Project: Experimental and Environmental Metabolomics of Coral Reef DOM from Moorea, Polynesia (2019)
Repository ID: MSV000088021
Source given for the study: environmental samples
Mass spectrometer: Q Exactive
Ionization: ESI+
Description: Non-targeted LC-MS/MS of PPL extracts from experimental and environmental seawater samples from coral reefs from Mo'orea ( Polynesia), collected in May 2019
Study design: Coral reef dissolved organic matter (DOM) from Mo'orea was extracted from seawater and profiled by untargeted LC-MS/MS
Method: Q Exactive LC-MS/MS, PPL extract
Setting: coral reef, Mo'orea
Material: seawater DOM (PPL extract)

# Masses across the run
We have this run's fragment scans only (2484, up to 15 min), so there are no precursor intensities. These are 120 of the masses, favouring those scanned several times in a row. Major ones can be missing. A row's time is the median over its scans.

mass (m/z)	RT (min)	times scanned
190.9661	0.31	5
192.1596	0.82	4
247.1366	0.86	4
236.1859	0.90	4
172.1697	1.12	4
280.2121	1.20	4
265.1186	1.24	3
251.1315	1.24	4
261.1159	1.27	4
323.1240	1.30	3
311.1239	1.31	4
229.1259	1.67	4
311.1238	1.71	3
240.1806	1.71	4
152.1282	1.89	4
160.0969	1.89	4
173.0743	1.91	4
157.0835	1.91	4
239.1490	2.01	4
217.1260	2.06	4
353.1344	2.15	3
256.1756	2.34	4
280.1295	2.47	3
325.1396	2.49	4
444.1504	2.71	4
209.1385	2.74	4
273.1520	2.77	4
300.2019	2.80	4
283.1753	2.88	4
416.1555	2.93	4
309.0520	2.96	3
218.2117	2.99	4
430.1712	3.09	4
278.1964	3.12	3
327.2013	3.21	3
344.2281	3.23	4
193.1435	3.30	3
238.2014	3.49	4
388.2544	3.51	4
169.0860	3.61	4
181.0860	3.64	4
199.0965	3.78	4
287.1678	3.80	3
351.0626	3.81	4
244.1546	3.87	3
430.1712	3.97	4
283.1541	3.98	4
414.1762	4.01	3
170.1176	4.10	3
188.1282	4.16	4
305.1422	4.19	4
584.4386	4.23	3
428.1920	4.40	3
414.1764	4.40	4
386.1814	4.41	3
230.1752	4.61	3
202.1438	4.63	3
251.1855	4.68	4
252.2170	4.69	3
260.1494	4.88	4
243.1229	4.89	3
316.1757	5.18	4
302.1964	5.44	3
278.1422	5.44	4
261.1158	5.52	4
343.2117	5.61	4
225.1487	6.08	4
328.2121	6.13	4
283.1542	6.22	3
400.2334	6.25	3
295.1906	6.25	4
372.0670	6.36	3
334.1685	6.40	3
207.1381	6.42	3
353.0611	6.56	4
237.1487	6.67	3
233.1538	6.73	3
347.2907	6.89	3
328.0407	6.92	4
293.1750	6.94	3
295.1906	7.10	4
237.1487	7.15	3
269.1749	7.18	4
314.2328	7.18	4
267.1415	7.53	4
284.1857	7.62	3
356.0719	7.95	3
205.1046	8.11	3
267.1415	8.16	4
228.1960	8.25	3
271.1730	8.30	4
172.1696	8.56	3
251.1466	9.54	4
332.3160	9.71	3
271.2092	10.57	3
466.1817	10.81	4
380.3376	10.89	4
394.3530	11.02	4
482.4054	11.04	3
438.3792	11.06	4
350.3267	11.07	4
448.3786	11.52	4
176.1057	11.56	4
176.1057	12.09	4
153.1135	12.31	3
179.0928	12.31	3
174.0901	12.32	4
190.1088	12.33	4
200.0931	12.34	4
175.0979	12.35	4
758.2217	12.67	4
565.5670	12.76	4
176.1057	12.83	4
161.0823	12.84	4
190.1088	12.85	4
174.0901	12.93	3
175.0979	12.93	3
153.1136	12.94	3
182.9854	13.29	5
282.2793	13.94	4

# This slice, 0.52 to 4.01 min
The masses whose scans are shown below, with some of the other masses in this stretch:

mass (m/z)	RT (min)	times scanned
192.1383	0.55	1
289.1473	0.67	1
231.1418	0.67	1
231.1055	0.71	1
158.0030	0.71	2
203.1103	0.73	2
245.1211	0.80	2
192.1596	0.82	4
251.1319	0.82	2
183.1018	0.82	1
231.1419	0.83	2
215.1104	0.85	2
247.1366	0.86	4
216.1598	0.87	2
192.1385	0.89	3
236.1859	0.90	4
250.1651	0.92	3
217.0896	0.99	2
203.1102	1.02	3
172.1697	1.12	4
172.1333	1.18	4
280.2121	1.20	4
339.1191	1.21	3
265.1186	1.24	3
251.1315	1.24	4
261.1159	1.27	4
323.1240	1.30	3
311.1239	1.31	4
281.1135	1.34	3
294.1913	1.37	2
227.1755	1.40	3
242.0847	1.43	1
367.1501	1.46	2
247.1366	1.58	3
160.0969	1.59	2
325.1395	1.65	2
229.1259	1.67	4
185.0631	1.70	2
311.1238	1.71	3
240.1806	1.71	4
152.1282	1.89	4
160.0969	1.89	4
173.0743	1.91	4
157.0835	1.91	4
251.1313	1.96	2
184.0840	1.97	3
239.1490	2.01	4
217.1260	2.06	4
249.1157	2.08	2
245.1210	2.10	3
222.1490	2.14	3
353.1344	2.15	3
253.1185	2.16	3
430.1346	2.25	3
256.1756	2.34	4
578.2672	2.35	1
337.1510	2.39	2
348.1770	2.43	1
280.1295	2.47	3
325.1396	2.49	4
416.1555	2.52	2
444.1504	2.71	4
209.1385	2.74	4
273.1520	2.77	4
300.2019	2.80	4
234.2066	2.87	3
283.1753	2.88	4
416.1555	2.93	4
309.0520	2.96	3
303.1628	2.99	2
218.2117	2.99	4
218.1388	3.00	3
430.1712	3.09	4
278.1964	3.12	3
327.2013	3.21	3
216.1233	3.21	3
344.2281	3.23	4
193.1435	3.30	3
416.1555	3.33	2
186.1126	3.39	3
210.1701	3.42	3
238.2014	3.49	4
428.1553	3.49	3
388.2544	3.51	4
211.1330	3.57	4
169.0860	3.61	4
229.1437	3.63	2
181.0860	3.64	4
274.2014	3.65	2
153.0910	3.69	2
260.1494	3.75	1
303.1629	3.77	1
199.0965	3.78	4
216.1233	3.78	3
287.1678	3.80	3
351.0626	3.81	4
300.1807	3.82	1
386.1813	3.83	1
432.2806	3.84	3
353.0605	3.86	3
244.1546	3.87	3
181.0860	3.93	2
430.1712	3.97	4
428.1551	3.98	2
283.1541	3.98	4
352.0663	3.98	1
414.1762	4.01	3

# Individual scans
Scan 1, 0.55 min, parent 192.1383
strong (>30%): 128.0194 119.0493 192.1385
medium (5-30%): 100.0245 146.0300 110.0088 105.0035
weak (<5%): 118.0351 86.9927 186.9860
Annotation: Composition C12H18NO+; not identified further. Some main peaks are unassigned, so the spectrum may be mixed.

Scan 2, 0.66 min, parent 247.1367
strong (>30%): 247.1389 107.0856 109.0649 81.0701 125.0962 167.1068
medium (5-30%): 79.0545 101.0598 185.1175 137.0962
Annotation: Ranked ion formulas (unconfirmed): C12H23O3S+, score 0.58. The first would be C12H22O3S as [M+H]+. Assuming C12H23O3S+: assigned product ions: 185.1175 C10H17O3+, 167.1068 C10H15O2+, 137.0962 C9H13O+, 125.0962 C8H13O+, 109.0649 C7H9O+, 107.0856 C8H11+, 101.0598 C5H9O2+, 81.0701 C6H9+, 79.0545 C6H7+.

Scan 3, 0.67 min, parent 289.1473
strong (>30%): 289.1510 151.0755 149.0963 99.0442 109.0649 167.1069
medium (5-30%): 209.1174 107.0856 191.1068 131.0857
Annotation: Low-mass fragments fit 167.1069 C10H15O2+, 131.0857 C10H11+, 109.0649 C7H9O+, 107.0856 C8H11+, 99.0442 C5H7O2+. Ranked ion formulas (unconfirmed): C14H25O4S+, score 0.47.

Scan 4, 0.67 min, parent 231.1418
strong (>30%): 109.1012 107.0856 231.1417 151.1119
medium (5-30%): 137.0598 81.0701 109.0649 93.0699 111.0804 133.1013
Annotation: Ion formula probably C12H23O2S+. A better scan would help confirm this. (p = 0.90).
Assigned peaks:
81.0701 = C6H9+
93.0699 = C7H9+
107.0856 = C8H11+
109.0649 = C7H9O+
109.1012 = C8H13+
111.0804 = C7H11O+
133.1013 = C10H13+
151.1119 = C10H15O+
231.1417 = C12H23O2S+ precursor

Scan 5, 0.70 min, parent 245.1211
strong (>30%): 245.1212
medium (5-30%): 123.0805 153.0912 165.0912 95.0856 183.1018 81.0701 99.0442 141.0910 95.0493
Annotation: Low-mass fragments fit 153.0912 C9H13O2+, 141.0910 C8H13O2+, 99.0442 C5H7O2+, 95.0856 C7H11+, 95.0493 C6H7O+, 81.0701 C6H9+.

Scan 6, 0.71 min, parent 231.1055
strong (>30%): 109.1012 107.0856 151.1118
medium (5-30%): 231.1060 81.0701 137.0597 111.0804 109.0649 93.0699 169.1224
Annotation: Ion formula probably C11H19O3S+. (p = 0.56).
Assigned peaks:
81.0701 = C6H9+
93.0699 = C7H9+
107.0856 = C8H11+
109.0649 = C7H9O+
109.1012 = C8H13+
111.0804 = C7H11O+
137.0597 = C8H9O2+
151.1118 = C10H15O+
169.1224 = C10H17O2+
231.1060 = C11H19O3S+ precursor

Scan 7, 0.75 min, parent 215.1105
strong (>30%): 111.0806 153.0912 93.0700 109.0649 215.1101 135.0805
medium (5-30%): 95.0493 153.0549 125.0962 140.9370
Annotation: Low-mass fragments fit 153.0912 C9H13O2+, 125.0962 C8H13O+, 111.0806 C7H11O+, 109.0649 C7H9O+, 95.0493 C6H7O+, 93.0700 C7H9+. Ranked ion formulas (unconfirmed): C11H19O2S+, score 0.37.

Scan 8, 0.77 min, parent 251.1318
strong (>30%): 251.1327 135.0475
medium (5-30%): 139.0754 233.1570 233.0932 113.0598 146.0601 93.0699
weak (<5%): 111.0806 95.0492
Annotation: Low-mass fragments fit 93.0699 C7H9+. Ranked ion formulas (unconfirmed): C11H23O4S+, score 0.10.

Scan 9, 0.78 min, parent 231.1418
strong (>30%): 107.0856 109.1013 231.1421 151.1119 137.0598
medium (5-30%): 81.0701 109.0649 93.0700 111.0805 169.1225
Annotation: Composition C12H23O2S+; not identified further. A better scan would help confirm this. (p = 0.93).
Assigned peaks:
81.0701 = C6H9+
93.0700 = C7H9+
107.0856 = C8H11+
109.0649 = C7H9O+
109.1013 = C8H13+
111.0805 = C7H11O+
151.1119 = C10H15O+
169.1225 = C10H17O2+
231.1421 = C12H23O2S+ precursor

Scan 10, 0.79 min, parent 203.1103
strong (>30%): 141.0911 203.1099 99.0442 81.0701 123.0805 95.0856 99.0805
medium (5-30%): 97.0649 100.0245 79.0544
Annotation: Ion formula probably C10H19O2S+. (p = 0.82).
Assigned peaks:
79.0544 = C6H7+
81.0701 = C6H9+
95.0856 = C7H11+
97.0649 = C6H9O+
99.0442 = C5H7O2+
99.0805 = C6H11O+
141.0911 = C8H13O2+
203.1099 = C10H19O2S+ precursor

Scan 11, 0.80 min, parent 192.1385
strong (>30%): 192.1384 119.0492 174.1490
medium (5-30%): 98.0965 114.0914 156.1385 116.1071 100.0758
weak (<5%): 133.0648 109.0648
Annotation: [M+H]+ of C12H17NO; a weak lead is DEET, CCN(CC)C(=O)c1cccc(C)c1 or something close to it. (p = 0.60). Class: Benzene and substituted derivatives.
Assigned peaks:
98.0965 = C6H12N+
100.0758 = C5H10NO+
114.0914 = C6H12NO+
116.1071 = C6H14NO+
119.0492 = C8H7O+
192.1384 = C12H18NO+ precursor
Candidates for C12H17NO [M+H]+, with the chance of each:
DEET, CCN(CC)C(=O)c1cccc(C)c1, p=40%
N,N-diethyl-4-methylbenzamide, CCN(CC)C(=O)c1ccc(C)cc1, p=8%
something else, p=52%

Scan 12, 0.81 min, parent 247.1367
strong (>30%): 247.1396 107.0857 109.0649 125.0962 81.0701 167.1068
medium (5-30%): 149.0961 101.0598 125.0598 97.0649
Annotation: Low-mass fragments fit 125.0962 C8H13O+, 101.0598 C5H9O2+, 97.0649 C6H9O+, 81.0701 C6H9+.

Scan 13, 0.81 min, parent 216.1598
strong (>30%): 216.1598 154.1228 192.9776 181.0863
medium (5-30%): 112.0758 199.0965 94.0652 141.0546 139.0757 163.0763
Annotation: Ion formula probably C11H22NO3+. (p = 0.82).
Assigned peaks:
94.0652 = C6H8N+
112.0758 = C6H10NO+
139.0757 = C8H11O2+
154.1228 = C9H16NO+
216.1598 = C11H22NO3+ precursor

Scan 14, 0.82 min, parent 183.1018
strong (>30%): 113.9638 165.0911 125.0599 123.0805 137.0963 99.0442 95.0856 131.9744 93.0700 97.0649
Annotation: Ion C10H15O3+, likely [M+H]+ of C10H14O3; structure open. (p = 0.83).
Assigned peaks:
93.0700 = C7H9+
95.0856 = C7H11+
97.0649 = C6H9O+
99.0442 = C5H7O2+
125.0599 = C7H9O2+
137.0963 = C9H13O+
165.0911 = C10H13O2+

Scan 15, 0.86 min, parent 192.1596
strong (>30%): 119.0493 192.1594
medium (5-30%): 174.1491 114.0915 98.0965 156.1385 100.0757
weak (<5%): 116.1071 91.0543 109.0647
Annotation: [M+H]+ of C9H21NO3, probably Triisopropanolamine, CC(O)CN(CC(C)O)CC(C)O.

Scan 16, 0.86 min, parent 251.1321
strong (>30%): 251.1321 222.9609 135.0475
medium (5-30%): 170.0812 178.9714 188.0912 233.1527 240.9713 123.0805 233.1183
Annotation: No confident match or formula.

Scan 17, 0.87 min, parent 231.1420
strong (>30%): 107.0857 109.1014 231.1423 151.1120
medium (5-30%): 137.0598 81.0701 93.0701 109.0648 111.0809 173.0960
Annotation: Composition C12H23O2S+; not identified further. A better scan would help confirm this. (p = 0.92).
Assigned peaks:
81.0701 = C6H9+
93.0701 = C7H9+
107.0857 = C8H11+
109.0648 = C7H9O+
109.1014 = C8H13+
111.0809 = C7H11O+
151.1120 = C10H15O+
231.1423 = C12H23O2S+ precursor

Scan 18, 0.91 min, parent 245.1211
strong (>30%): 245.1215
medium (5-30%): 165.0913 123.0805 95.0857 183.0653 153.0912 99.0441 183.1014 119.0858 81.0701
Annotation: Low-mass fragments fit 153.0912 C9H13O2+, 99.0441 C5H7O2+, 95.0857 C7H11+, 81.0701 C6H9+.

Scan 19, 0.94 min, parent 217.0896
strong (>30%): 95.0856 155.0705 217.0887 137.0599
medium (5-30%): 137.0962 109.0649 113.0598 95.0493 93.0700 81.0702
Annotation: Ranked ion formulas (unconfirmed): C10H17O3S+, score 0.81. Assuming C10H17O3S+: peaks explained: 155.0705 C8H11O3+, 137.0962 C9H13O+, 137.0599 C8H9O2+, 113.0598 C6H9O2+, 109.0649 C7H9O+, 95.0856 C7H11+, 95.0493 C6H7O+, 93.0700 C7H9+, 81.0702 C6H9+.

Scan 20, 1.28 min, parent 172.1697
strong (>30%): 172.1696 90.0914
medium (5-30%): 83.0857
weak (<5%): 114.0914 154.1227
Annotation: Ion C10H22NO+, likely [M+H]+ of C10H21NO; structure open. (p = 0.98).
Assigned peaks:
83.0857 = C6H11+
90.0914 = C4H12NO+
114.0914 = C6H12NO+
172.1696 = C10H22NO+ precursor

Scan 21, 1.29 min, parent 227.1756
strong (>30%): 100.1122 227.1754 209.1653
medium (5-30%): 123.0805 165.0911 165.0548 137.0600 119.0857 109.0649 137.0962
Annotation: Ion formula probably C12H23N2O2+. (p = 0.87).
Assigned peaks:
100.1122 = C6H14N+
109.0649 = C7H9O+
119.0857 = C9H11+
137.0962 = C9H13O+
209.1653 = C12H21N2O+
227.1754 = C12H23N2O2+ precursor

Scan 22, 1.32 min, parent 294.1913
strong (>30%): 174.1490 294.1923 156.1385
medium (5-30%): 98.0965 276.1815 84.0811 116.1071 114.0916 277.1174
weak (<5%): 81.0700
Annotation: Composition C13H28NO6+; not identified further. (p = 0.93).
Assigned peaks:
81.0700 = C6H9+
84.0811 = C5H10N+
98.0965 = C6H12N+
114.0916 = C6H12NO+
116.1071 = C6H14NO+
156.1385 = C9H18NO+
174.1490 = C9H20NO2+
276.1815 = C13H26NO5+
294.1923 = C13H28NO6+ precursor

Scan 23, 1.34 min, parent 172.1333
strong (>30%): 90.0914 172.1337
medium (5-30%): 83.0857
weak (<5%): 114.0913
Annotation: Composition C9H18NO2+; not identified further. (p = 1.00).
Assigned peaks:
83.0857 = C6H11+
90.0914 = C4H12NO+
172.1337 = C9H18NO2+ precursor

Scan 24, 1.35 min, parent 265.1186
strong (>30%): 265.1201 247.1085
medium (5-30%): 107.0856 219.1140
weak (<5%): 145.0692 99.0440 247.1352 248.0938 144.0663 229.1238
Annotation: Composition C13H17N2O4+; not identified further. (p = 0.99).
Assigned peaks:
99.0440 = C5H7O2+
107.0856 = C8H11+
144.0663 = C6H10NO3+
219.1140 = C12H15N2O2+
247.1085 = C13H15N2O3+
265.1201 = C13H17N2O4+ precursor

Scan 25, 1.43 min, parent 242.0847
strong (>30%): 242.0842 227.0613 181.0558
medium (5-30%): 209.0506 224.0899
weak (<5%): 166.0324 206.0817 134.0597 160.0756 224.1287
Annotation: Ion formula probably C11H16NO3S+. (p = 0.55).
Assigned peaks:
134.0597 = C8H8NO+
160.0756 = C10H10NO+
166.0324 = C8H8NOS+
181.0558 = C9H11NOS+•
206.0817 = C11H12NO3+
209.0506 = C10H11NO2S+•
227.0613 = C10H13NO3S+•
242.0842 = C11H16NO3S+ precursor
Candidates for C11H15NO3S [M+H]+, with the chance of each:
3-amino-4-ethyl-5-methoxy-2-methylsulfanylbenzoic acid, CCc1c(OC)cc(C(=O)O)c(SC)c1N, p=14%
something else, p=86%

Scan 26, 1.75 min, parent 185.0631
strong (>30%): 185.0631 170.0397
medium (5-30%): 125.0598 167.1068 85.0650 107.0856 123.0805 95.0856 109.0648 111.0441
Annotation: Composition C9H13O2S+; not identified further. (p = 0.96).
Assigned peaks:
85.0650 = C5H9O+
95.0856 = C7H11+
107.0856 = C8H11+
109.0648 = C7H9O+
111.0441 = C6H7O2+
125.0598 = C7H9O2+
170.0397 = C8H10O2S+•
185.0631 = C9H13O2S+ precursor

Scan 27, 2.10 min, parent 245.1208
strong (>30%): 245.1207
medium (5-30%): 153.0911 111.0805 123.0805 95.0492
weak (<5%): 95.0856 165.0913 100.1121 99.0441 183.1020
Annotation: Precursor ion composition C12H21O3S+; no structure assigned.
Assigned peaks:
95.0492 = C6H7O+
95.0856 = C7H11+
99.0441 = C5H7O2+
111.0805 = C7H11O+
153.0911 = C9H13O2+
165.0913 = C10H13O2+
183.1020 = C10H15O3+
245.1207 = C12H21O3S+ precursor

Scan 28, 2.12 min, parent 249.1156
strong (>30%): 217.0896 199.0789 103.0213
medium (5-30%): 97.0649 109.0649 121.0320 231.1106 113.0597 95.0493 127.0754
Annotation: Losses from the precursor: CH4O to 217.0896. Ranked ion formulas (unconfirmed): C11H21O4S+, score 0.66. The first would be C11H20O4S as [M+H]+. Assuming C11H21O4S+: peaks explained: 217.0896 C10H17O3S+, 199.0789 C10H15O2S+, 127.0754 C7H11O2+, 121.0320 C4H9O2S+, 113.0597 C6H9O2+, 109.0649 C7H9O+, 103.0213 C4H7OS+, 97.0649 C6H9O+, 95.0493 C6H7O+.

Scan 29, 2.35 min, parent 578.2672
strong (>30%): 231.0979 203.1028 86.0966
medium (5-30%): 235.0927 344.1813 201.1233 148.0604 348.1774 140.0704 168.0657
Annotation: Ion C23H40N5O12+, likely [M+H]+ of C23H39N5O12; structure open. (p = 1.00). Class: Carboxylic acids and derivatives.
Assigned peaks:
86.0966 = C5H12N+
140.0704 = C7H10NO2+
148.0604 = C5H10NO4+
168.0657 = C8H10NO3+
201.1233 = C9H17N2O3+
203.1028 = C8H15N2O4+
231.0979 = C9H15N2O5+
235.0927 = C8H15N2O6+
344.1813 = C15H26N3O6+
348.1774 = C14H26N3O7+

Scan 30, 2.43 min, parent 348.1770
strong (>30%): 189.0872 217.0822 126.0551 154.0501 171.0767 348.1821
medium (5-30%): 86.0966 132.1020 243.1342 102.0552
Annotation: Ion C14H26N3O7+, likely [M+H]+ of C14H25N3O7; structure open. (p = 0.99).
Assigned peaks:
86.0966 = C5H12N+
102.0552 = C4H8NO2+
126.0551 = C6H8NO2+
132.1020 = C6H14NO2+
154.0501 = C7H8NO3+
171.0767 = C7H11N2O3+
189.0872 = C7H13N2O4+
217.0822 = C8H13N2O5+
243.1342 = C11H19N2O4+

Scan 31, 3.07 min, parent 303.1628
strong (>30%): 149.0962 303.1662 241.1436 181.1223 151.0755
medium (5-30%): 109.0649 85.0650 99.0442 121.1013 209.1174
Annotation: Ranked ion formulas (unconfirmed): C15H27O4S+, score 0.85. The first would be C15H26O4S as [M+H]+. Assuming C15H27O4S+: peaks explained: 241.1436 C13H21O4+, 209.1174 C12H17O3+, 181.1223 C11H17O2+, 151.0755 C9H11O2+, 149.0962 C10H13O+, 121.1013 C9H13+, 109.0649 C7H9O+, 99.0442 C5H7O2+, 85.0650 C5H9O+.

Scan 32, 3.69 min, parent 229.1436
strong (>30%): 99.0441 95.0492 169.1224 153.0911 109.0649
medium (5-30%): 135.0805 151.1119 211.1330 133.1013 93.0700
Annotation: Ion C12H21O4+, likely [M+H]+ of C12H20O4; structure open. (p = 0.96).
Assigned peaks:
93.0700 = C7H9+
95.0492 = C6H7O+
99.0441 = C5H7O2+
109.0649 = C7H9O+
133.1013 = C10H13+
135.0805 = C9H11O+
151.1119 = C10H15O+
153.0911 = C9H13O2+
169.1224 = C10H17O2+
211.1330 = C12H19O3+

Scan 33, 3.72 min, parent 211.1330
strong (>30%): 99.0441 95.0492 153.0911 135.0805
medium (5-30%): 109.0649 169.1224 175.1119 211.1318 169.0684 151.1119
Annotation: Composition C12H19O3+; not identified further. (p = 1.00).
Assigned peaks:
95.0492 = C6H7O+
99.0441 = C5H7O2+
109.0649 = C7H9O+
135.0805 = C9H11O+
151.1119 = C10H15O+
153.0911 = C9H13O2+
169.1224 = C10H17O2+
175.1119 = C12H15O+
211.1318 = C12H19O3+ precursor

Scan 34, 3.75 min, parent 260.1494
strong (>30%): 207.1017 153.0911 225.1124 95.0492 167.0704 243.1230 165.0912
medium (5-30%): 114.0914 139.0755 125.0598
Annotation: Composition C12H22NO5+; not identified further. (p = 1.00).
Assigned peaks:
95.0492 = C6H7O+
125.0598 = C7H9O2+
139.0755 = C8H11O2+
153.0911 = C9H13O2+
165.0912 = C10H13O2+
167.0704 = C9H11O3+
207.1017 = C12H15O3+
225.1124 = C12H17O4+
243.1230 = C12H19O5+

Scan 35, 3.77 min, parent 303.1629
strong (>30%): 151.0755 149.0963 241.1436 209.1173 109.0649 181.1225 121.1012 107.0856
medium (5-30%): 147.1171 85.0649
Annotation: Ranked ion formulas (unconfirmed): C15H27O4S+, score 0.86. The first would be C15H26O4S as [M+H]+. Assuming C15H27O4S+: fragment formulas: 241.1436 C13H21O4+, 209.1173 C12H17O3+, 181.1225 C11H17O2+, 151.0755 C9H11O2+, 149.0963 C10H13O+, 147.1171 C11H15+, 121.1012 C9H13+, 109.0649 C7H9O+, 107.0856 C8H11+, 85.0649 C5H9O+.

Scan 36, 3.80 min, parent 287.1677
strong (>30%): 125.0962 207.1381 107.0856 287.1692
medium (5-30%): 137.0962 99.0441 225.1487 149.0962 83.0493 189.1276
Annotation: Level 4: C15H27O3S+.
Assigned peaks:
83.0493 = C5H7O+
99.0441 = C5H7O2+
107.0856 = C8H11+
125.0962 = C8H13O+
137.0962 = C9H13O+
149.0962 = C10H13O+
189.1276 = C13H17O+
207.1381 = C13H19O2+
225.1487 = C13H21O3+
287.1692 = C15H27O3S+ precursor

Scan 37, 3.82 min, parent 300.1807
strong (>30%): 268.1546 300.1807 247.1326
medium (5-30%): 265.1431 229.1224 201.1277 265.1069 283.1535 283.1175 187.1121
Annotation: Composition C15H26NO5+; not identified further. (p = 1.00).
Assigned peaks:
187.1121 = C13H15O+
201.1277 = C14H17O+
229.1224 = C15H17O2+
247.1326 = C15H19O3+
265.1431 = C15H21O4+
268.1546 = C14H22NO4+
283.1535 = C15H23O5+
300.1807 = C15H26NO5+ precursor

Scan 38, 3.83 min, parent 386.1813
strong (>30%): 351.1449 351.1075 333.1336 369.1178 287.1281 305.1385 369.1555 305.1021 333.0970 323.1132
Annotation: Ion C18H28NO8+, likely [M+NH4]+ of C18H24O8; structure open. (p = 0.97).
Assigned peaks:
287.1281 = C17H19O4+
305.1021 = C16H17O6+
305.1385 = C17H21O5+
323.1132 = C16H19O7+
333.1336 = C18H21O6+
351.1449 = C18H23O7+
369.1555 = C18H25O8+

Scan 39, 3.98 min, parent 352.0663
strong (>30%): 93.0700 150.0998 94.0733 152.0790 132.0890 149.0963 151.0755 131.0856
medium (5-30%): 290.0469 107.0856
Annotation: Low-mass fragments fit 151.0755 C9H11O2+, 149.0963 C10H13O+, 131.0856 C10H11+, 107.0856 C8H11+, 93.0700 C7H9+.

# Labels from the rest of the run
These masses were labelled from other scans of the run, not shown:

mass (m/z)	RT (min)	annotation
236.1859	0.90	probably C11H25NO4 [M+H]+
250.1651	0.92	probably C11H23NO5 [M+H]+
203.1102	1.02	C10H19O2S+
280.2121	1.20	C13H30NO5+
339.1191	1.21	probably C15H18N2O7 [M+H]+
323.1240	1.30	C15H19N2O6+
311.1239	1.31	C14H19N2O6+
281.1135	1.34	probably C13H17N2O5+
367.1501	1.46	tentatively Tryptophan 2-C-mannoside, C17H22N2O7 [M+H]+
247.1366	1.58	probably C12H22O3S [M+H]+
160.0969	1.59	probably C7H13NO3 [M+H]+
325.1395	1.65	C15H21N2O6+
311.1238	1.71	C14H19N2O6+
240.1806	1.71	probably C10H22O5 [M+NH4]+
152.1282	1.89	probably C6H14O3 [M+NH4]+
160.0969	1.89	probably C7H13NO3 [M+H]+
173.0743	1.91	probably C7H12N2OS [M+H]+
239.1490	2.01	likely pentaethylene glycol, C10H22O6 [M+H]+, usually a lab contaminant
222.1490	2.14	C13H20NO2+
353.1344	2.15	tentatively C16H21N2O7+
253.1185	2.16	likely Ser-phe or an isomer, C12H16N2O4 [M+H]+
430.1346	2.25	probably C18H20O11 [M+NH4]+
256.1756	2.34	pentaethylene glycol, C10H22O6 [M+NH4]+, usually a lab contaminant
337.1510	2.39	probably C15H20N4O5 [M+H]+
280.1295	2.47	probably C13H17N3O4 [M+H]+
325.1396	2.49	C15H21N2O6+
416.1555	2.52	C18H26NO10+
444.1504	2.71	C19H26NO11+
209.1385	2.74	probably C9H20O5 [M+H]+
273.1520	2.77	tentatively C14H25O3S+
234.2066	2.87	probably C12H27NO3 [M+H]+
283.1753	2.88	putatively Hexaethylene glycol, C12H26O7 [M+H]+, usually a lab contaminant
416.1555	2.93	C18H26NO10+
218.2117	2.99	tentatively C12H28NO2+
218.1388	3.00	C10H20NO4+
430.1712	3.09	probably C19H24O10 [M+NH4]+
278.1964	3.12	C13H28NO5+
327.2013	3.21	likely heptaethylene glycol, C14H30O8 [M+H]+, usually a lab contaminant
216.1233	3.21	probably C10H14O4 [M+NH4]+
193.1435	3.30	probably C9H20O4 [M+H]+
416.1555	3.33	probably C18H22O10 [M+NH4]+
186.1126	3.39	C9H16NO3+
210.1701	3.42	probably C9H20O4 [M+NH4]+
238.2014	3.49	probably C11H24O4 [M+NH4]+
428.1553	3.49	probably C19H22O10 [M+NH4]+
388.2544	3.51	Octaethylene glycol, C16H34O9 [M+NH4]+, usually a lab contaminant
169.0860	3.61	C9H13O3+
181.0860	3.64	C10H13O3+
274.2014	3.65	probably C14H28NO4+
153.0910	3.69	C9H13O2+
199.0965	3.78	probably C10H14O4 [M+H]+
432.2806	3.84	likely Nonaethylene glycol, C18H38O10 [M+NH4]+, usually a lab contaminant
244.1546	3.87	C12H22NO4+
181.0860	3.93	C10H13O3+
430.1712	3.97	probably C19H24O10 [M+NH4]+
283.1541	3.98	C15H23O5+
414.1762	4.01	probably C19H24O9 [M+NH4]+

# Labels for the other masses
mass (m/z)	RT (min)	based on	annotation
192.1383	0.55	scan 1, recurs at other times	probably C12H18NO+ (the spectrum may be mixed) (perhaps background, or a peak's tail)
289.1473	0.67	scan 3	unassigned
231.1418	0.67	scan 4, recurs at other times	tentatively C12H23O2S+ (perhaps background, or a peak's tail)
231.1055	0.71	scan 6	tentatively C11H19O3S+
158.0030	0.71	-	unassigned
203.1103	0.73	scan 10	tentatively C10H19O2S+
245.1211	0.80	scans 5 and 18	unassigned
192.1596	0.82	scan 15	likely Triisopropanolamine, C9H21NO3 [M+H]+, usually a lab contaminant
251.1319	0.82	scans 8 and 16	unassigned
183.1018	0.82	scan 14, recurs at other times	probably C10H14O3 [M+H]+ (perhaps background, or a peak's tail)
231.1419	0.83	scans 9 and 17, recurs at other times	probably C12H23O2S+ (perhaps background, or a peak's tail)
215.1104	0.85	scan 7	unassigned
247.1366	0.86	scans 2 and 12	unassigned
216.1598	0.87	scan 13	tentatively C11H22NO3+
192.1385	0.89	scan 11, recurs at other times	tentatively DEET or an isomer, C12H17NO [M+H]+ (perhaps background, or a peak's tail)
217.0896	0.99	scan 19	unassigned
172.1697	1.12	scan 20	probably C10H21NO [M+H]+
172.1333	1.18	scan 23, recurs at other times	C9H18NO2+ (perhaps background, or a peak's tail)
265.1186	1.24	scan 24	C13H17N2O4+
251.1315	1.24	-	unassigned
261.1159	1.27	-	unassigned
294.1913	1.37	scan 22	C13H28NO6+
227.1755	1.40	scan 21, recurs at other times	tentatively C12H23N2O2+ (perhaps background, or a peak's tail)
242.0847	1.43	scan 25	tentatively C11H16NO3S+
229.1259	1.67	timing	probably [M+H-H2O]+ of the molecule that gives 247.1366 (C12H22O3S)
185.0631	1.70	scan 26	C9H13O2S+
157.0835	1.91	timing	probably [M+Na]+ of the molecule that gives 152.1282 (C6H14O3)
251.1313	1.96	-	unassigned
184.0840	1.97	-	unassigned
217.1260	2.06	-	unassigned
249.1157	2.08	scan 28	unassigned
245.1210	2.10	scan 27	C12H21O3S+
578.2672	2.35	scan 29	probably C23H39N5O12 [M+H]+
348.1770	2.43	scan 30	probably C14H25N3O7 [M+H]+
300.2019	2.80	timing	probably [M+NH4]+ of the molecule that gives 283.1753 (putatively Hexaethylene glycol), usually a lab contaminant
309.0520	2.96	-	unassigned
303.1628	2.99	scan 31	unassigned
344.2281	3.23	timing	probably [M+NH4]+ of the molecule that gives 327.2013 (likely heptaethylene glycol), usually a lab contaminant
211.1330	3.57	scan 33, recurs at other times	C12H19O3+ (perhaps background, or a peak's tail)
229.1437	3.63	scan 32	probably C12H20O4 [M+H]+
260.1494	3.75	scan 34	C12H22NO5+
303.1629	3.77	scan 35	unassigned
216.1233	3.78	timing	probably [M+NH4]+ of the molecule that gives 199.0965 (C10H14O4)
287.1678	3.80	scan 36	C15H27O3S+
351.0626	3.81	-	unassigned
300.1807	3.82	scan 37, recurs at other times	C15H26NO5+ (perhaps background, or a peak's tail)
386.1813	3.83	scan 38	probably C18H24O8 [M+NH4]+
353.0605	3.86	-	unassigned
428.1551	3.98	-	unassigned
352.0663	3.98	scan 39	unassigned

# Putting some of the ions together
- At 1.58 min, 2 masses probably come from one molecule, C12H22O3S: 247.1366 [M+H]+ and 229.1259 [M+H-H2O]+.
- At 1.89 min, 2 masses probably come from one molecule, C6H14O3: 152.1282 [M+NH4]+ and 157.0835 [M+Na]+.
- At 2.88 min, 2 masses probably come from one molecule, putatively Hexaethylene glycol (C12H26O7), usually a lab contaminant: 283.1753 [M+H]+ and 300.2019 [M+NH4]+.
- At 3.21 min, 2 masses probably come from one molecule, likely heptaethylene glycol (C14H30O8), usually a lab contaminant: 327.2013 [M+H]+ and 344.2281 [M+NH4]+.
- At 3.78 min, 2 masses probably come from one molecule, C10H14O4: 199.0965 [M+H]+ and 216.1233 [M+NH4]+.